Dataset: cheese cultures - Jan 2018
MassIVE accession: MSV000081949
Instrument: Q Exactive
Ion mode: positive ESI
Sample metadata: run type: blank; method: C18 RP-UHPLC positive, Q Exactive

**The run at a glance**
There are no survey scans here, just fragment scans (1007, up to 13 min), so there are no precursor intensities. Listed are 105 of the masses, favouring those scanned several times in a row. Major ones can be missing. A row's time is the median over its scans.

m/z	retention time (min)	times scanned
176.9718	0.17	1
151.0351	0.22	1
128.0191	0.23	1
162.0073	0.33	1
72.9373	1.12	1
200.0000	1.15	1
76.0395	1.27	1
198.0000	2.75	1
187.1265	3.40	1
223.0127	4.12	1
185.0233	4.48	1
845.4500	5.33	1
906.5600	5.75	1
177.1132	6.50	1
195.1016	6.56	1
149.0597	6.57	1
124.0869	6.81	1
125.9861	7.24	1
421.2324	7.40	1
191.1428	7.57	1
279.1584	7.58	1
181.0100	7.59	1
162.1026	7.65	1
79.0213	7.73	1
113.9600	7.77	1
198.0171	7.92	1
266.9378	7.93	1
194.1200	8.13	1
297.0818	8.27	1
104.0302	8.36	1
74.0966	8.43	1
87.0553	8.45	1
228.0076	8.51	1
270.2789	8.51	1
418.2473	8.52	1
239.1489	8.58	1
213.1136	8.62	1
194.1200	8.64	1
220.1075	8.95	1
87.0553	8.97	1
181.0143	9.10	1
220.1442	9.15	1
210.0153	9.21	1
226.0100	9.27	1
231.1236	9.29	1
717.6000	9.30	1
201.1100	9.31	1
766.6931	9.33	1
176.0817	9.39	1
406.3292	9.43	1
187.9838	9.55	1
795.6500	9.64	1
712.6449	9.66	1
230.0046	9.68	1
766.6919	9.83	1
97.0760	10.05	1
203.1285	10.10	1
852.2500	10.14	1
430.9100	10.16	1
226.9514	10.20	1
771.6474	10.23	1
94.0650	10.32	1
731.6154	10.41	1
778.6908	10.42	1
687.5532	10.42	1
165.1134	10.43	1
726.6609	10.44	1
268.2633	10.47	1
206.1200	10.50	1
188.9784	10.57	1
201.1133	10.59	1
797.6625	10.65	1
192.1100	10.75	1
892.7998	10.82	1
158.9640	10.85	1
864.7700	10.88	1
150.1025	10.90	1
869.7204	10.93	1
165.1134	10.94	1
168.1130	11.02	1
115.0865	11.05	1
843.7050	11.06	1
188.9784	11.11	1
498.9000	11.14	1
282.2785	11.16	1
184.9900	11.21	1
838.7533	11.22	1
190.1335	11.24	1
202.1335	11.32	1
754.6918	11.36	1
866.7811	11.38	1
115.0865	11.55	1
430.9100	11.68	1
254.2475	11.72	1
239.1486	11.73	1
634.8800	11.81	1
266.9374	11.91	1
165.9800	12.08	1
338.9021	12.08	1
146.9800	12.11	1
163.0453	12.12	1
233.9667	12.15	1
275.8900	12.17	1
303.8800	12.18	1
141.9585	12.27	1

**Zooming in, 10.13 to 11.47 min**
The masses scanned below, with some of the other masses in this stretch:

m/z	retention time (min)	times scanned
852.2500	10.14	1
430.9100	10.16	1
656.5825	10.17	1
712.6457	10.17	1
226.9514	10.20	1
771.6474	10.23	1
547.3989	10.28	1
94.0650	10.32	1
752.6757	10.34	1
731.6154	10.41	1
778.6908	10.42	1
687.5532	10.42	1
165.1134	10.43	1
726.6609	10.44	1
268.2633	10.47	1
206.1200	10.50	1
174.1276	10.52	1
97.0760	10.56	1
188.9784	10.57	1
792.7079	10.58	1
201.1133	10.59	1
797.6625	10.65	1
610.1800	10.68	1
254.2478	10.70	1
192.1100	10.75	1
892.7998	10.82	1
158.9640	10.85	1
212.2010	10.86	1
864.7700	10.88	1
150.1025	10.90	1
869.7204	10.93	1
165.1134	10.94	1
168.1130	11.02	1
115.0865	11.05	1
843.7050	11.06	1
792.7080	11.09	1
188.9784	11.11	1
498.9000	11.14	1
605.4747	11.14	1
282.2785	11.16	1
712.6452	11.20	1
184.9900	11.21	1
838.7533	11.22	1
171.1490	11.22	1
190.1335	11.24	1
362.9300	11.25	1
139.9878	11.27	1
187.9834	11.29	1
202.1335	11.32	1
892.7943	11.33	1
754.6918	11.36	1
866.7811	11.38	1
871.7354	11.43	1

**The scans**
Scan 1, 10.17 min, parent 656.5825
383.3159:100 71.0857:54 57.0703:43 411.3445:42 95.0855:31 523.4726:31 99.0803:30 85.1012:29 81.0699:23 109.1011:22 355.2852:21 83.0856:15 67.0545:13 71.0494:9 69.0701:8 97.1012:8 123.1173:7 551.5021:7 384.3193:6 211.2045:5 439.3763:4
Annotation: Lipid: TG 36:0 (C39H74O6, [M+NH4]+). Only the total of carbons and double bonds is known.
Annotated peaks:
  551.5021: C35H67O4+
  523.4726: C33H63O4+
  411.3445: C25H47O4+
  383.3159: C23H43O4+
  355.2852: C21H39O4+
  211.2045: C14H27O+
  123.1173: C9H15+
  109.1011: C8H13+
  99.0803: C6H11O+
  97.1012: C7H13+
  95.0855: C7H11+
  85.1012: C6H13+
  83.0856: C6H11+
  81.0699: C6H9+
  71.0857: C5H11+
  71.0494: C4H7O+
  69.0701: C5H9+
  67.0545: C5H7+
  57.0703: C4H9+

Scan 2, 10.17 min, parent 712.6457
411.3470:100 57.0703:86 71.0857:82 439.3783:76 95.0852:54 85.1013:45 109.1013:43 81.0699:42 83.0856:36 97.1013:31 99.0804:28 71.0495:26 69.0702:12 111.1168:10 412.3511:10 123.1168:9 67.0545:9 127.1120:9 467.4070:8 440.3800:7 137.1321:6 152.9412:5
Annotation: Ion C43H86NO6+, likely [M+NH4]+ of C43H82O6; structure open. Estimated probability 0.99. Likely class: Glycerolipids.
Annotated peaks:
  467.4070: C29H55O4+
  439.3783: C27H51O4+
  411.3470: C25H47O4+
  137.1321: C10H17+
  127.1120: C8H15O+
  123.1168: C9H15+
  111.1168: C8H15+
  109.1013: C8H13+
  99.0804: C6H11O+
  97.1013: C7H13+
  95.0852: C7H11+
  85.1013: C6H13+
  83.0856: C6H11+
  81.0699: C6H9+
  71.0857: C5H11+
  71.0495: C4H7O+
  69.0702: C5H9+
  67.0545: C5H7+
  57.0703: C4H9+

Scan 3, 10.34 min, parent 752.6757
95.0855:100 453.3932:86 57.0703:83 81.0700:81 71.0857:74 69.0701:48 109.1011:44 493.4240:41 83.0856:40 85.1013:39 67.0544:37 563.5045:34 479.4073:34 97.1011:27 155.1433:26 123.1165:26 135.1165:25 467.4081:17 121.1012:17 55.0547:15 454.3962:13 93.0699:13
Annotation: triacylglycerol; TG 43:1; C46H86O6; [M+NH4]+.
Annotated peaks:
  563.5045: C36H67O4+
  493.4240: C31H57O4+
  479.4073: C30H55O4+
  467.4081: C29H55O4+
  453.3932: C28H53O4+
  155.1433: C10H19O+
  135.1165: C10H15+
  123.1165: C9H15+
  121.1012: C9H13+
  109.1011: C8H13+
  97.1011: C7H13+
  95.0855: C7H11+
  93.0699: C7H9+
  85.1013: C6H13+
  83.0856: C6H11+
  81.0700: C6H9+
  71.0857: C5H11+
  69.0701: C5H9+
  67.0544: C5H7+
  57.0703: C4H9+
  55.0547: C4H7+

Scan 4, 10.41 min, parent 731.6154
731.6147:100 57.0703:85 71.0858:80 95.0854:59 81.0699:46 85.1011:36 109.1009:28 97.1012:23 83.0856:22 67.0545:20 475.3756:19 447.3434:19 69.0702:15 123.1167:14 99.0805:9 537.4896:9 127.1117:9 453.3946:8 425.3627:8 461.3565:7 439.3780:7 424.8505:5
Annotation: Ion formula probably C44H84NaO6+.
Annotated peaks:
  731.6147: C44H84NaO6+ precursor
  537.4896: C34H65O4+
  475.3756: C28H52NaO4+
  453.3946: C28H53O4+
  447.3434: C26H48NaO4+
  439.3780: C27H51O4+
  425.3627: C26H49O4+
  127.1117: C8H15O+
  123.1167: C9H15+
  109.1009: C8H13+
  99.0805: C6H11O+
  97.1012: C7H13+
  95.0854: C7H11+
  85.1011: C6H13+
  83.0856: C6H11+
  81.0699: C6H9+
  71.0858: C5H11+
  69.0702: C5H9+
  67.0545: C5H7+
  57.0703: C4H9+

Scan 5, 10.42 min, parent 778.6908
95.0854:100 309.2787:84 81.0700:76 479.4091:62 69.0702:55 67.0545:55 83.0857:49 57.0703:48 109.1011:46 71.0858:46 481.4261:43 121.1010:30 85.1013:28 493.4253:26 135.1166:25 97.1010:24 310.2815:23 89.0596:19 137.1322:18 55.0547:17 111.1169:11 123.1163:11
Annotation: Lipid: TG 45:2 (C48H88O6, [M+NH4]+).
Annotated peaks:
  493.4253: C31H57O4+
  481.4261: C30H57O4+
  479.4091: C30H55O4+
  309.2787: C20H37O2+
  137.1322: C10H17+
  135.1166: C10H15+
  123.1163: C9H15+
  121.1010: C9H13+
  111.1169: C8H15+
  109.1011: C8H13+
  97.1010: C7H13+
  95.0854: C7H11+
  85.1013: C6H13+
  83.0857: C6H11+
  81.0700: C6H9+
  71.0858: C5H11+
  69.0702: C5H9+
  67.0545: C5H7+
  57.0703: C4H9+
  55.0547: C4H7+

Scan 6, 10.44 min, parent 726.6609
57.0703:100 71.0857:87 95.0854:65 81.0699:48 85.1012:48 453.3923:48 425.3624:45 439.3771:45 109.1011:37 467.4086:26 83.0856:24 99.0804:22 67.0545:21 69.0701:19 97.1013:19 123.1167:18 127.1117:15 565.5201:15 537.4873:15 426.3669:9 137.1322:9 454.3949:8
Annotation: Lipid: TG 41:0 (C44H84O6, [M+NH4]+).
Annotated peaks:
  565.5201: C36H69O4+
  537.4873: C34H65O4+
  467.4086: C29H55O4+
  453.3923: C28H53O4+
  439.3771: C27H51O4+
  425.3624: C26H49O4+
  137.1322: C10H17+
  127.1117: C8H15O+
  123.1167: C9H15+
  109.1011: C8H13+
  99.0804: C6H11O+
  97.1013: C7H13+
  95.0854: C7H11+
  85.1012: C6H13+
  83.0856: C6H11+
  81.0699: C6H9+
  71.0857: C5H11+
  69.0701: C5H9+
  67.0545: C5H7+
  57.0703: C4H9+

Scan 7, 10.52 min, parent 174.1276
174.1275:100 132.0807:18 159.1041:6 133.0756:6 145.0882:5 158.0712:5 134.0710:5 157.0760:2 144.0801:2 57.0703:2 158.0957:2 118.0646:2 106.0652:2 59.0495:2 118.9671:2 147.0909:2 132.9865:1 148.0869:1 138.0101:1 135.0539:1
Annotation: Ion C12H16N+, likely [M+H]+ of C12H15N; structure open. Estimated probability 0.93.
Annotated peaks:
  174.1275: C12H16N+ precursor
  159.1041: C11H13N+•
  158.0957: C11H12N+
  145.0882: C10H11N+•
  144.0801: C10H10N+
  132.0807: C9H10N+
  118.0646: C8H8N+
  106.0652: C7H8N+
  57.0703: C4H9+
Candidates for C12H15N [M+H]+, with the chance of each:
  2,2,4-Trimethyl-1,2-dihydroquinoline, CC1=CC(C)(C)Nc2ccccc21, p=0.43
  none of these, p=0.57

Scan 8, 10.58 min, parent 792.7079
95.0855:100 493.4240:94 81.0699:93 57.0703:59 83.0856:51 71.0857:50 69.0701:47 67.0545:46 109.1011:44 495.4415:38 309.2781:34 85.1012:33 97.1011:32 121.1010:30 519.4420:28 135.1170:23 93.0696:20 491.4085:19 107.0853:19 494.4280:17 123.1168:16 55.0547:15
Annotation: Lipid: TG 46:2 (C49H90O6, [M+NH4]+). Only the total of carbons and double bonds is known.
Annotated peaks:
  519.4420: C33H59O4+
  495.4415: C31H59O4+
  493.4240: C31H57O4+
  491.4085: C31H55O4+
  309.2781: C20H37O2+
  135.1170: C10H15+
  123.1168: C9H15+
  121.1010: C9H13+
  109.1011: C8H13+
  107.0853: C8H11+
  97.1011: C7H13+
  95.0855: C7H11+
  93.0696: C7H9+
  85.1012: C6H13+
  83.0856: C6H11+
  81.0699: C6H9+
  71.0857: C5H11+
  69.0701: C5H9+
  67.0545: C5H7+
  57.0703: C4H9+
  55.0547: C4H7+

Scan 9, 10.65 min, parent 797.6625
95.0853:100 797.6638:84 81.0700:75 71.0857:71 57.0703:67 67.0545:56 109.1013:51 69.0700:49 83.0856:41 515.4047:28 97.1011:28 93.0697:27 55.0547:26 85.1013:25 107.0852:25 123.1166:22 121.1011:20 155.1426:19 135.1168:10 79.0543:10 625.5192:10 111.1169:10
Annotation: Elutes with scan 8, and together they fit one molecule, C49H90O6, as [M+NH4]+ there and [M+Na]+ here. That would make the ion C49H90NaO6+.
Annotated peaks:
  797.6638: C49H90NaO6+ precursor
  625.5192: C39H70NaO4+
  515.4047: C31H56NaO4+
  155.1426: C10H19O+
  135.1168: C10H15+
  123.1166: C9H15+
  121.1011: C9H13+
  111.1169: C8H15+
  109.1013: C8H13+
  107.0852: C8H11+
  97.1011: C7H13+
  95.0853: C7H11+
  93.0697: C7H9+
  85.1013: C6H13+
  83.0856: C6H11+
  81.0700: C6H9+
  79.0543: C6H7+
  71.0857: C5H11+
  69.0700: C5H9+
  67.0545: C5H7+
  57.0703: C4H9+
  55.0547: C4H7+

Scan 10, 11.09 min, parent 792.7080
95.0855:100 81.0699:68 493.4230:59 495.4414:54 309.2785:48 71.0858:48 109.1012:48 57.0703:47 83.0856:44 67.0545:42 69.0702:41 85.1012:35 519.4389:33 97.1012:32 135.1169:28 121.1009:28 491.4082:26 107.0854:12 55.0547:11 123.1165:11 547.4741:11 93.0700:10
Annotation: [M+NH4]+ of TG 46:2, C49H90O6 (rule-based lipid annotation). Only the total of carbons and double bonds is known.
Annotated peaks:
  547.4741: C35H63O4+
  519.4389: C33H59O4+
  495.4414: C31H59O4+
  493.4230: C31H57O4+
  491.4082: C31H55O4+
  309.2785: C20H37O2+
  135.1169: C10H15+
  123.1165: C9H15+
  121.1009: C9H13+
  109.1012: C8H13+
  107.0854: C8H11+
  97.1012: C7H13+
  95.0855: C7H11+
  93.0700: C7H9+
  85.1012: C6H13+
  83.0856: C6H11+
  81.0699: C6H9+
  71.0858: C5H11+
  69.0702: C5H9+
  67.0545: C5H7+
  57.0703: C4H9+
  55.0547: C4H7+

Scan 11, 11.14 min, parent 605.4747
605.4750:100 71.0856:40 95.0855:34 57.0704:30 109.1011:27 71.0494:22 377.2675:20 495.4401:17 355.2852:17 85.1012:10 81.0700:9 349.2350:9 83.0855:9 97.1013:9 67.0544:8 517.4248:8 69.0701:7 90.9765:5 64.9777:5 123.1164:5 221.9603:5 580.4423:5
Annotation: Ion C35H66NaO6+, likely [M+Na]+ of C35H66O6; structure open. Estimated probability 0.98. Likely class: Glycerolipids.
Annotated peaks:
  605.4750: C35H66NaO6+ precursor
  377.2675: C21H38NaO4+
  355.2852: C21H39O4+
  349.2350: C19H34NaO4+
  123.1164: C9H15+
  109.1011: C8H13+
  97.1013: C7H13+
  95.0855: C7H11+
  85.1012: C6H13+
  83.0855: C6H11+
  81.0700: C6H9+
  71.0856: C5H11+
  71.0494: C4H7O+
  69.0701: C5H9+
  67.0544: C5H7+
  57.0704: C4H9+

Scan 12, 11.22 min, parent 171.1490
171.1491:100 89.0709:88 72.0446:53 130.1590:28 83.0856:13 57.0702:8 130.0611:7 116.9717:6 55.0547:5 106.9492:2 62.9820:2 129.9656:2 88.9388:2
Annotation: [M+H]+ of C9H18N2O; best candidate, uncertain: 3-Cyclohexyl-1,1-dimethylurea, CN(C)C(=O)NC1CCCCC1. Estimated probability 0.54.
Annotated peaks:
  171.1491: C9H19N2O+ precursor
  89.0709: C3H9N2O+
  83.0856: C6H11+
  72.0446: C3H6NO+
  57.0702: C4H9+
  55.0547: C4H7+
Candidates for C9H18N2O [M+H]+, with the chance of each:
  3-Cyclohexyl-1,1-dimethylurea, CN(C)C(=O)NC1CCCCC1, p=0.54
  none of these, p=0.46

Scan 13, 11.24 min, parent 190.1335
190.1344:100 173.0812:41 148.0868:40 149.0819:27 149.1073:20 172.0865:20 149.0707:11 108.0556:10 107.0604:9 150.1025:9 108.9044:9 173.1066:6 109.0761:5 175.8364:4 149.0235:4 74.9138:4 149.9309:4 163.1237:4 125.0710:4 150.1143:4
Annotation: Ion formula probably C11H16N3+.

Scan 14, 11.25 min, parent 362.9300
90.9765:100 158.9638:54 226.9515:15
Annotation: Reads as salt cluster ion. Estimated probability 0.97.

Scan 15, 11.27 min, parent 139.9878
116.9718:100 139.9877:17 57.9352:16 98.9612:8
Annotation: Probably not a sample metabolite as such: nickel adduct ion, NiC4H6N2+. Estimated probability 0.60.

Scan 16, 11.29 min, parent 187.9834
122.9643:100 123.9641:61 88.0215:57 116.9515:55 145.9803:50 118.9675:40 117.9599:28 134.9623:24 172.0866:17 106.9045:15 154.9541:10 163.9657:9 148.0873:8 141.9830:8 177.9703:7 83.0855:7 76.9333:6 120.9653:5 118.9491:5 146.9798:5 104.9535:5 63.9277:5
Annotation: Reads as inorganic or metal-containing ion. Estimated probability 0.80.

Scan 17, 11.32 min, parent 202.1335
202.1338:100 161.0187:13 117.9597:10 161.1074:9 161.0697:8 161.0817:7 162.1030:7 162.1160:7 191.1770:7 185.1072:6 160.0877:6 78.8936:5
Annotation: Ion formula C12H16N3+; adduct and structure open. A better scan would help confirm this.

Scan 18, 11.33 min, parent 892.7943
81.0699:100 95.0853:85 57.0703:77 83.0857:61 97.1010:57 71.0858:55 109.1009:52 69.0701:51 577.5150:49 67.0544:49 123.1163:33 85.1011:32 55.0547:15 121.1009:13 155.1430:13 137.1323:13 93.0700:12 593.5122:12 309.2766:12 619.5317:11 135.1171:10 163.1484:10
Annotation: [M+NH4]+ of C55H102O7; a weak lead is CCCCCC=CCC=CCCCCCCCC(=O)OCC(CO)OC(=O)CCCCCCCC(CCCCCCCCC)OC(=O)CCCCCCCCCCCCCCC or something close to it. Estimated probability 0.51.
Annotated peaks:
  619.5317: C39H71O5+
  593.5122: C37H69O5+
  163.1484: C12H19+
  155.1430: C10H19O+
  137.1323: C10H17+
  135.1171: C10H15+
  123.1163: C9H15+
  121.1009: C9H13+
  109.1009: C8H13+
  97.1010: C7H13+
  95.0853: C7H11+
  93.0700: C7H9+
  85.1011: C6H13+
  83.0857: C6H11+
  81.0699: C6H9+
  71.0858: C5H11+
  69.0701: C5H9+
  67.0544: C5H7+
  57.0703: C4H9+
  55.0547: C4H7+

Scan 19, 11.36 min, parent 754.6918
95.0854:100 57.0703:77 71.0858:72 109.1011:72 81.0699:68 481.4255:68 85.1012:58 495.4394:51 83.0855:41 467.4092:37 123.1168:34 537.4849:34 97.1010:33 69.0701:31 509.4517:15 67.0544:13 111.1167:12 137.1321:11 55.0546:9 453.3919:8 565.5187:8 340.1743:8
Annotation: [M+NH4]+ of TG 43:0, C46H88O6 (rule-based lipid annotation).
Annotated peaks:
  565.5187: C36H69O4+
  537.4849: C34H65O4+
  495.4394: C31H59O4+
  481.4255: C30H57O4+
  467.4092: C29H55O4+
  453.3919: C28H53O4+
  137.1321: C10H17+
  123.1168: C9H15+
  111.1167: C8H15+
  109.1011: C8H13+
  97.1010: C7H13+
  95.0854: C7H11+
  85.1012: C6H13+
  83.0855: C6H11+
  81.0699: C6H9+
  71.0858: C5H11+
  69.0701: C5H9+
  67.0544: C5H7+
  57.0703: C4H9+
  55.0546: C4H7+

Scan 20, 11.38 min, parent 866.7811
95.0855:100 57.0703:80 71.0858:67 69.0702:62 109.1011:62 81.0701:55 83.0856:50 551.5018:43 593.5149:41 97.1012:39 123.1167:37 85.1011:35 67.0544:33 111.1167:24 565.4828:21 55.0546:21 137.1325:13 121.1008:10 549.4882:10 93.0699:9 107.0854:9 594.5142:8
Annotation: Ion C53H104NO7+, likely [M+NH4]+ of C53H100O7; structure open. Estimated probability 0.96. Likely class: Glycerolipids.
Annotated peaks:
  593.5149: C37H69O5+
  565.4828: C35H65O5+
  551.5018: C35H67O4+
  549.4882: C35H65O4+
  137.1325: C10H17+
  123.1167: C9H15+
  121.1008: C9H13+
  111.1167: C8H15+
  109.1011: C8H13+
  107.0854: C8H11+
  97.1012: C7H13+
  95.0855: C7H11+
  93.0699: C7H9+
  85.1011: C6H13+
  83.0856: C6H11+
  81.0701: C6H9+
  71.0858: C5H11+
  69.0702: C5H9+
  67.0544: C5H7+
  57.0703: C4H9+
  55.0546: C4H7+

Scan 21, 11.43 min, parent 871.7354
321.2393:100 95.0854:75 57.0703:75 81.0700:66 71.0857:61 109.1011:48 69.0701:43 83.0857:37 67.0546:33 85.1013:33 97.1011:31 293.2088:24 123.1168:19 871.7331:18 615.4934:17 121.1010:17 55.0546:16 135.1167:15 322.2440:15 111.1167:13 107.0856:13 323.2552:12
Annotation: Appears at about the same time as scan 20, and the two masses fit one molecule, C53H100O7, as [M+NH4]+ there and [M+Na]+ here. The ion is then C53H100NaO7+.
Annotated peaks:
  871.7331: C53H100NaO7+ precursor
  615.4934: C37H68NaO5+
  323.2552: C18H36NaO3+
  321.2393: C18H34NaO3+
  293.2088: C16H30NaO3+
  135.1167: C10H15+
  123.1168: C9H15+
  121.1010: C9H13+
  111.1167: C8H15+
  109.1011: C8H13+
  107.0856: C8H11+
  97.1011: C7H13+
  95.0854: C7H11+
  85.1013: C6H13+
  83.0857: C6H11+
  81.0700: C6H9+
  71.0857: C5H11+
  69.0701: C5H9+
  67.0546: C5H7+
  57.0703: C4H9+
  55.0546: C4H7+

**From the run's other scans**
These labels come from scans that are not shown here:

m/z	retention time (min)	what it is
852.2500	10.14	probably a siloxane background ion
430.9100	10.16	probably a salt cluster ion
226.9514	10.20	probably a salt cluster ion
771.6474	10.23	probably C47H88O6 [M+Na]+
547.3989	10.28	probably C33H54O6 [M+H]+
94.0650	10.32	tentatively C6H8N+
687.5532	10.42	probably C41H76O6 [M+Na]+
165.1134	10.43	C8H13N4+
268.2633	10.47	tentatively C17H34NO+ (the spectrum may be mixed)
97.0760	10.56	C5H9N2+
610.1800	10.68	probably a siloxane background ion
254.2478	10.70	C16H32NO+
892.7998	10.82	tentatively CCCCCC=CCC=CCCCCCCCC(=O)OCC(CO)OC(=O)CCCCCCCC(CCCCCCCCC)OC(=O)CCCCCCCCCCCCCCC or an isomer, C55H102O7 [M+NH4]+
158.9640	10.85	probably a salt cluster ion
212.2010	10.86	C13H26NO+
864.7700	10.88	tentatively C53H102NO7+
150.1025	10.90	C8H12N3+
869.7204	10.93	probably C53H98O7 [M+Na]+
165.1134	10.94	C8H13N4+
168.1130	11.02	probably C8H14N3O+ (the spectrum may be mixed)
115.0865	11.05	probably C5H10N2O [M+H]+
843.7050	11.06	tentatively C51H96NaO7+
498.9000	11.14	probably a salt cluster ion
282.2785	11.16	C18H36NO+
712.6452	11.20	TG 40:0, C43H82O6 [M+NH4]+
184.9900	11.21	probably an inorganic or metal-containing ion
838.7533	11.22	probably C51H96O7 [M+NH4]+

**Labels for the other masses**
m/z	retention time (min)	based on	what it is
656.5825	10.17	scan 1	TG 36:0, C39H74O6 [M+NH4]+
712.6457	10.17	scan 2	probably C43H82O6 [M+NH4]+
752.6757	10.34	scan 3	TG 43:1, C46H86O6 [M+NH4]+
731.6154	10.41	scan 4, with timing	probably [M+Na]+ of the molecule that gives 726.6609 (TG 41:0)
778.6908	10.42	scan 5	TG 45:2, C48H88O6 [M+NH4]+
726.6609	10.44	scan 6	TG 41:0, C44H84O6 [M+NH4]+
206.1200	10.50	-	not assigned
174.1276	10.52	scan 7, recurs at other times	probably C12H15N [M+H]+ (perhaps background, or a peak's tail)
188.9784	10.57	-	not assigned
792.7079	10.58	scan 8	TG 46:2, C49H90O6 [M+NH4]+
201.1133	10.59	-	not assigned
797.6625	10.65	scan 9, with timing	probably [M+Na]+ of the molecule that gives 792.7079 (TG 46:2)
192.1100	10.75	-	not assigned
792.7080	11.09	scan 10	TG 46:2, C49H90O6 [M+NH4]+
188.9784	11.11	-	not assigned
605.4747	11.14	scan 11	probably C35H66O6 [M+Na]+
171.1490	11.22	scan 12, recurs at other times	tentatively 3-Cyclohexyl-1,1-dimethylurea, C9H18N2O [M+H]+ (perhaps background, or a peak's tail)
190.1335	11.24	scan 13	tentatively C11H16N3+
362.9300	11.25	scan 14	probably a salt cluster ion
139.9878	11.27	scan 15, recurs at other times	probably a nickel adduct ion (perhaps background, or a peak's tail)
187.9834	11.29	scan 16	probably an inorganic or metal-containing ion
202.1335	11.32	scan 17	probably C12H16N3+
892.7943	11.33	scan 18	tentatively CCCCCC=CCC=CCCCCCCCC(=O)OCC(CO)OC(=O)CCCCCCCC(CCCCCCCCC)OC(=O)CCCCCCCCCCCCCCC or an isomer, C55H102O7 [M+NH4]+
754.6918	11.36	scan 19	TG 43:0, C46H88O6 [M+NH4]+
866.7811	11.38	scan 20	probably C53H100O7 [M+NH4]+
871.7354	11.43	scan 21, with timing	probably [M+Na]+ of the molecule that gives 866.7811 (C53H100O7)

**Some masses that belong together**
- At 10.44 min, 2 masses probably come from one molecule, TG 41:0 (C44H84O6): 726.6609 [M+NH4]+ and 731.6154 [M+Na]+.
- At 10.58 min, 2 masses probably come from one molecule, TG 46:2 (C49H90O6): 792.7079 [M+NH4]+ and 797.6625 [M+Na]+.
- At 11.38 min, 2 masses probably come from one molecule, C53H100O7: 866.7811 [M+NH4]+ and 871.7354 [M+Na]+.